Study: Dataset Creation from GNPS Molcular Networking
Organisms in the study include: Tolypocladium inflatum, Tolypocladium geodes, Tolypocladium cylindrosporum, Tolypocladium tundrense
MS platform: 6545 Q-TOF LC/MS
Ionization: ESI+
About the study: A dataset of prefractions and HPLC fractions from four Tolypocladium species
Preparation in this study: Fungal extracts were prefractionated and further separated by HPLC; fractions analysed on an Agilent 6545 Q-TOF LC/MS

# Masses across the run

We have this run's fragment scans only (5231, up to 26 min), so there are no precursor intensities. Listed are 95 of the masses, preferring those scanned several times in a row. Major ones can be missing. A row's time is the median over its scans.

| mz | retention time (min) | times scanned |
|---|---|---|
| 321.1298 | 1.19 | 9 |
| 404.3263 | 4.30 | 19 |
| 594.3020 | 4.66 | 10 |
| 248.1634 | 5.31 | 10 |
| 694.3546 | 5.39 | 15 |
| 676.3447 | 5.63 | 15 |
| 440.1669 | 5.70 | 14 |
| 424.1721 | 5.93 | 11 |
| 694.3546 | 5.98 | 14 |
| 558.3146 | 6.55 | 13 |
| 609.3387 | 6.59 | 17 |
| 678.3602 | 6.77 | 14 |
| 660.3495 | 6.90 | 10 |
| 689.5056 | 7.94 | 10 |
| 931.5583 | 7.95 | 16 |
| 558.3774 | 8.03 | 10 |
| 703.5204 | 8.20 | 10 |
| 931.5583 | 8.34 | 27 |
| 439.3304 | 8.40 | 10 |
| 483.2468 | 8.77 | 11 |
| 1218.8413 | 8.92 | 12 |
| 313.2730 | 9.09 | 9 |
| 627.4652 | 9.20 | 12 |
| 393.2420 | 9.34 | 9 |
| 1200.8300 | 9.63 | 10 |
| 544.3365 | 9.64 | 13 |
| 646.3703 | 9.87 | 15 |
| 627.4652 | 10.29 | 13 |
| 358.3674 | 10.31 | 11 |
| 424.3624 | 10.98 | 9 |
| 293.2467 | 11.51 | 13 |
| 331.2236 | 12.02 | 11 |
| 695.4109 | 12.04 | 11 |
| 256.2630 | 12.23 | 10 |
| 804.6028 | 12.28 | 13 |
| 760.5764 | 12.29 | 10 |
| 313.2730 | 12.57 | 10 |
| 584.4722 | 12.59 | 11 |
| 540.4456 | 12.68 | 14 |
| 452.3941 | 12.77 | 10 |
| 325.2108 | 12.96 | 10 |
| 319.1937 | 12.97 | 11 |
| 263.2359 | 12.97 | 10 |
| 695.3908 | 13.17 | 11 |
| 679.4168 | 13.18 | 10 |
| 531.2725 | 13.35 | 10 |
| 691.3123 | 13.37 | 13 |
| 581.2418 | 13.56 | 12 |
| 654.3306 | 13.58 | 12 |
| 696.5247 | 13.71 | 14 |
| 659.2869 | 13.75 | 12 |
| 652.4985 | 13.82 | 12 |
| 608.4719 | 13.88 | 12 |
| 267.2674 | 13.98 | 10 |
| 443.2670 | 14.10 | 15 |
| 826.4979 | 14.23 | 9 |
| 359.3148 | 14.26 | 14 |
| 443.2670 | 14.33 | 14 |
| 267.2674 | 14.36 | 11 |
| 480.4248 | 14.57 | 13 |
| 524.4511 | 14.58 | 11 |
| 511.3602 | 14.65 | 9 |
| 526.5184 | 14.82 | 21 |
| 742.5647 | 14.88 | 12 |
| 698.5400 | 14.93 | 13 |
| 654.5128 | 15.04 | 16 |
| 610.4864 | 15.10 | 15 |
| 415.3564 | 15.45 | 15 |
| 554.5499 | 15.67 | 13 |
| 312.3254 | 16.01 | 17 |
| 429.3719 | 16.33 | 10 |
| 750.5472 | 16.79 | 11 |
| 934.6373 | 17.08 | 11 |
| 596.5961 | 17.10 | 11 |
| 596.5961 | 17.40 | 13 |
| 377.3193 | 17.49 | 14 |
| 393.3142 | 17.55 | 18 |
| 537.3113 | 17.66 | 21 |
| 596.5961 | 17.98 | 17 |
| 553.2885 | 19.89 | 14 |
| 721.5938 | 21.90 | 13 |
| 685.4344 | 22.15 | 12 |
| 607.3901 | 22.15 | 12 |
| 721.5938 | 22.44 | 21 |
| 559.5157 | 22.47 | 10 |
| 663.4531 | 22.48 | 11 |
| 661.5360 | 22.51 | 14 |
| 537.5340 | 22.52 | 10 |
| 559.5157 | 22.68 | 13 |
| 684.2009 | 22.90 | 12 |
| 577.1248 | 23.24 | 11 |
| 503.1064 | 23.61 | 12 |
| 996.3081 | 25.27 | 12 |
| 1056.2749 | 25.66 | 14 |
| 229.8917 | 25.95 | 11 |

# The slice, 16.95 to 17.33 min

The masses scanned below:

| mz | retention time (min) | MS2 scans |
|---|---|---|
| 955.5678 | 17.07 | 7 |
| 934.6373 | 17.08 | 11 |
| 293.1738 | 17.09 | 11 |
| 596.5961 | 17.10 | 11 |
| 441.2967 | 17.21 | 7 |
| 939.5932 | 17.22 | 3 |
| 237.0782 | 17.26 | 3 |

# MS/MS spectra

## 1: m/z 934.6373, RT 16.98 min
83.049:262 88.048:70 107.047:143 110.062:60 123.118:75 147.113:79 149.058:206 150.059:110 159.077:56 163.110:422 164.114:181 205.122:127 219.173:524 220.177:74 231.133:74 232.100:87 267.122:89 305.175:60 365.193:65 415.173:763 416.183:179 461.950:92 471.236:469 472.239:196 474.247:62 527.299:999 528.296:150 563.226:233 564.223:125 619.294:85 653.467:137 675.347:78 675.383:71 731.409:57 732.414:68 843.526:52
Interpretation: [M+NH4]+ of C56H84O10, probably CC(C)(C)c1cc(CCC(=O)OCC(CO)(COC(=O)CCc2cc(C(C)(C)C)c(O)c(C(C)(C)C)c2)COC(=O)CCc2cc(C(C)(C)C)c(O)c(C(C)(C)C)c2)cc(C(C)(C)C)c1O. Estimated probability 0.72.
Ranked candidates for C56H84O10 [M+NH4]+: 0.72 CC(C)(C)c1cc(CCC(=O)OCC(CO)(COC(=O)CCc2cc(C(C)(C)C)c(O)c(C(C)(C)C)c2)COC(=O)CCc2cc(C(C)(C)C)c(O)c(C(C)(C)C)c2)cc(C(C)(C)C)c1O | 0.28 other
Peak formulas, by exact mass: 653.467: C40H63NO6+• | 528.296: C30H42NO7+ | 527.299: C31H43O7+ | 474.247: C26H36NO7+ | 471.236: C27H35O7+ | 415.173: C23H27O7+ | 365.193: C20H29O6+ | 305.175: C18H25O4+ | 267.122: C14H19O5+ | 219.173: C15H23O+ (*Cc1cc(C(C)(C)C)c(O)c(C(C)(C)C)c1) | 205.122: C13H17O2+ | 149.058: C9H9O2+ | 83.049: C5H7O+

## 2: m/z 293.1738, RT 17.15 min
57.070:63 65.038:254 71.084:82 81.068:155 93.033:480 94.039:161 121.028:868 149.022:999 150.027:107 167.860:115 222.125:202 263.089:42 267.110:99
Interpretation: Likely formula C17H24O4 ([M+H]+, ion C17H25O4+). Estimated probability 0.96. Likely class: Benzene and substituted derivatives.
Ranked candidates for C17H24O4 [M+H]+: 0.12 monoisononyl phthalate, CC(C)CCCCCCOC(=O)c1ccccc1C(=O)O | 0.08 2-nonoxycarbonylbenzoic acid, CCCCCCCCCOC(=O)c1ccccc1C(=O)O | 0.80 other
Peak formulas, by exact mass: 222.125: C13H18O3+• | 149.022: C8H5O3+ | 121.028: C7H5O2+ | 93.033: C6H5O+ | 65.038: C5H5+ | 57.070: C4H9+

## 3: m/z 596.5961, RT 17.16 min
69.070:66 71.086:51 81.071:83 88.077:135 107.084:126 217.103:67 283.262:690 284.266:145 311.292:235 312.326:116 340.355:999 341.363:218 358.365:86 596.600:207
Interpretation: Best ion formula, uncertain: C38H78NO3+. Estimated probability 0.59.
Peak formulas, by exact mass: 596.600: C38H78NO3+ (precursor) | 358.365: C22H48NO2+ | 340.355: C22H46NO+ | 312.326: C20H42NO+ | 311.292: C20H39O2+ | 283.262: C18H35O2+ | 81.071: C6H9+ | 71.086: C5H11+ | 69.070: C5H9+

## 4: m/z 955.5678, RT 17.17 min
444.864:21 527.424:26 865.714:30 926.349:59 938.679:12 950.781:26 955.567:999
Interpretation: Elutes with scan 1, and the two masses fit one molecule, C56H84O10, as [M+NH4]+ there and [M+K]+ here. That would make the ion C56H84KO10+.

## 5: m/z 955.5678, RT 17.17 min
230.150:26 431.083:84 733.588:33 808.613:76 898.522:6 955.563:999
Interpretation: Appears at about the same time as scan 1, and together they fit one molecule, C56H84O10, as [M+NH4]+ there and [M+K]+ here. So this ion is probably C56H84KO10+.

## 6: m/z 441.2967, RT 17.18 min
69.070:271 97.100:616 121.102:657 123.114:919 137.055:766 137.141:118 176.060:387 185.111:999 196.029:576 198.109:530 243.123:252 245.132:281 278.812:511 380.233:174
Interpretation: Best ion formula, uncertain: C26H42NaO4+. This scan alone may not settle the call.

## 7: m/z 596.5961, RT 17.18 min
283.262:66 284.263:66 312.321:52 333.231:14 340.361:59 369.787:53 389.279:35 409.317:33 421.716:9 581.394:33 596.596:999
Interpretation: Best ion formula, uncertain: C38H78NO3+.

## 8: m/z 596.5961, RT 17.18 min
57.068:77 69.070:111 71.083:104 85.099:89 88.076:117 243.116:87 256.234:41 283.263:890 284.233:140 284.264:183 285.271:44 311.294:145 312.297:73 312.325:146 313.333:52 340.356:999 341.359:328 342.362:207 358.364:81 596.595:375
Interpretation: Best ion formula, uncertain: C38H78NO3+. Estimated probability 0.59.
Peak formulas, by exact mass: 596.595: C38H78NO3+ (precursor) | 340.356: C22H46NO+ | 312.325: C20H42NO+ | 311.294: C20H39O2+ | 283.263: C18H35O2+ | 88.076: C4H10NO+ | 69.070: C5H9+

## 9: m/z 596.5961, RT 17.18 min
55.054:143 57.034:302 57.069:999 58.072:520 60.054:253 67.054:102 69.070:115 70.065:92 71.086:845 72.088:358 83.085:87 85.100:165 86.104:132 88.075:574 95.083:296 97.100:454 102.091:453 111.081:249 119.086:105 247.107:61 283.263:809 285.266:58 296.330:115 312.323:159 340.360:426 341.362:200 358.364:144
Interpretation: The ion is C38H78NO3+. Estimated probability 0.99.
Peak formulas, by exact mass: 296.330: C20H42N+ | 283.263: C18H35O2+ | 119.086: C9H11+ | 111.081: C7H11O+ | 97.100: C7H13+ | 85.100: C6H13+ | 83.085: C6H11+ | 71.086: C5H11+ | 69.070: C5H9+ | 67.054: C5H7+ | 57.069: C4H9+ | 57.034: C3H5O+ | 55.054: C4H7+

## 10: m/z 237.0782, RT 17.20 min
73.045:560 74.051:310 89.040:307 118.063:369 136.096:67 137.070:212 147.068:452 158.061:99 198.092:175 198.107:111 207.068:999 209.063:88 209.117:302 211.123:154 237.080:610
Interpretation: Likely siloxane background ion. This scan alone may not settle the call. Estimated probability 0.93.

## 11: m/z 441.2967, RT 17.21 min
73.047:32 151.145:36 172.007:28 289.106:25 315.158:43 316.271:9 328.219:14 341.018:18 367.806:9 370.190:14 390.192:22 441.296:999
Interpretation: Tentatively Diisononyl phthalate, CC(C)CCCCCCOC(=O)c1ccccc1C(=O)OCCCCCCC(C)C or a related isomer (C26H42O4, [M+Na]+).

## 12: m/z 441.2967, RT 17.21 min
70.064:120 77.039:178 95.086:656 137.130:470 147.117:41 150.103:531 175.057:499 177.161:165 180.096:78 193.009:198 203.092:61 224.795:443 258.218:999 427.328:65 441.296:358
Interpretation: By mass alone: 95.086 C7H11+, 77.039 C6H5+.

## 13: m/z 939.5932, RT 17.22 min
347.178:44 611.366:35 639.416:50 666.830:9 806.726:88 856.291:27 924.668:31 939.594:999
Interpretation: Best ion formula, uncertain: C56H84NaO10+. This ion alone may not settle the call.

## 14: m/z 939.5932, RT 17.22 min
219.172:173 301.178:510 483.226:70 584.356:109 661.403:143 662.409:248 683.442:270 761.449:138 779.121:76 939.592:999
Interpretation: [M+Na]+ of C56H84O10; best candidate, uncertain: CC(C)(C)c1cc(CCC(=O)OCC(CO)(COC(=O)CCc2cc(C(C)(C)C)c(O)c(C(C)(C)C)c2)COC(=O)CCc2cc(C(C)(C)C)c(O)c(C(C)(C)C)c2)cc(C(C)(C)C)c1O. This ion alone may not settle the call. Estimated probability 0.55.
Peak formulas, by exact mass: 939.592: C56H84NaO10+ (precursor) | 661.403: C39H58NaO7+ | 219.172: C13H24NaO+

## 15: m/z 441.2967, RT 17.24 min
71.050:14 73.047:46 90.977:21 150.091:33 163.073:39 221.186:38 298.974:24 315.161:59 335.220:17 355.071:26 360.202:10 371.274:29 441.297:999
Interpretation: The ion is C26H42NaO4+. This scan alone may not settle the call.

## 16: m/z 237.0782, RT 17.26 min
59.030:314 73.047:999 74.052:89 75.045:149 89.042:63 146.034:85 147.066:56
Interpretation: Likely siloxane background ion. Estimated probability 0.95.

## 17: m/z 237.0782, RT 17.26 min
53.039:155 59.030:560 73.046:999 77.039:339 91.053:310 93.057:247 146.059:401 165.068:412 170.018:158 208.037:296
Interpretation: Likely siloxane background ion. This scan alone may not settle the call. Estimated probability 0.93.

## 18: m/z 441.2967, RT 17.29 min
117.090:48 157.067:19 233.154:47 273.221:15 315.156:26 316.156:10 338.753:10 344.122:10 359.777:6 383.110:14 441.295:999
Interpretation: Best ion formula, uncertain: C26H42NaO4+. This scan alone may not settle the call. Estimated probability 0.68.
Ranked candidates for C26H42O4 [M+Na]+: 0.19 Diisononyl phthalate, CC(C)CCCCCCOC(=O)c1ccccc1C(=O)OCCCCCCC(C)C | 0.03 Bis(3,5,5-trimethylhexyl) phthalate, CC(CCOC(=O)c1ccccc1C(=O)OCCC(C)CC(C)(C)C)CC(C)(C)C | 0.78 other
Peak formulas, by exact mass: 441.295: C26H42NaO4+ (precursor) | 315.156: C17H24NaO4+ | 273.221: C19H29O+ | 233.154: C15H21O2+ | 117.090: C6H13O2+

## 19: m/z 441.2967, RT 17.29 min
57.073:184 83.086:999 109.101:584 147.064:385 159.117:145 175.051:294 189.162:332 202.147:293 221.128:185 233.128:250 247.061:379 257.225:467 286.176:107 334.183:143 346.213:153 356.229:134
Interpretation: Best ion formula, uncertain: C26H42NaO4+. This scan alone may not settle the call. Estimated probability 0.75.
Ranked candidates for C26H42O4 [M+Na]+: 0.28 Diisononyl phthalate, CC(C)CCCCCCOC(=O)c1ccccc1C(=O)OCCCCCCC(C)C | 0.03 bis(2-methyloctyl) benzene-1,2-dicarboxylate, CCCCCCC(C)COC(=O)c1ccccc1C(=O)OCC(C)CCCCCC | 0.69 other
Peak formulas, by exact mass: 159.117: C12H15+ | 147.064: C6H11O4+ | 109.101: C8H13+ | 83.086: C6H11+

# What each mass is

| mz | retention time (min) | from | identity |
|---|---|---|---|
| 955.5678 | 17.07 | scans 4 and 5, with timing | probably [M+K]+ of the molecule that gives 934.6373 (C56H84O10), usually a lab contaminant |
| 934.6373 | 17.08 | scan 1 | likely CC(C)(C)c1cc(CCC(=O)OCC(CO)(COC(=O)CCc2cc(C(C)(C)C)c(O)c(C(C)(C)C)c2)COC(=O)CCc2cc(C(C)(C)C)c(O)c(C(C)(C)C)c2)cc(C(C)(C)C)c1O, C56H84O10 [M+NH4]+, usually a lab contaminant |
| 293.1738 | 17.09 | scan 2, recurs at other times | probably C17H24O4 [M+H]+ (perhaps background, or a peak's tail) |
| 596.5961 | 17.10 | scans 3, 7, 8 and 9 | tentatively C38H78NO3+ |
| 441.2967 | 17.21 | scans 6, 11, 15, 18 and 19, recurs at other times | tentatively Diisononyl phthalate or an isomer, C26H42O4 [M+Na]+, usually a lab contaminant (perhaps background, or a peak's tail) |
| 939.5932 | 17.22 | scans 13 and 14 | tentatively CC(C)(C)c1cc(CCC(=O)OCC(CO)(COC(=O)CCc2cc(C(C)(C)C)c(O)c(C(C)(C)C)c2)COC(=O)CCc2cc(C(C)(C)C)c(O)c(C(C)(C)C)c2)cc(C(C)(C)C)c1O, C56H84O10 [M+Na]+, usually a lab contaminant |
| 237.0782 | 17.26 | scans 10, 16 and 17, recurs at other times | probably a siloxane background ion (perhaps background, or a peak's tail) |

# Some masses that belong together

- At 17.08 min, 2 masses probably come from one molecule, likely CC(C)(C)c1cc(CCC(=O)OCC(CO)(COC(=O)CCc2cc(C(C)(C)C)c(O)c(C(C)(C)C)c2)COC(=O)CCc2cc(C(C)(C)C)c(O)c(C(C)(C)C)c2)cc(C(C)(C)C)c1O (C56H84O10), usually a lab contaminant: 934.6373 [M+NH4]+ and 955.5678 [M+K]+.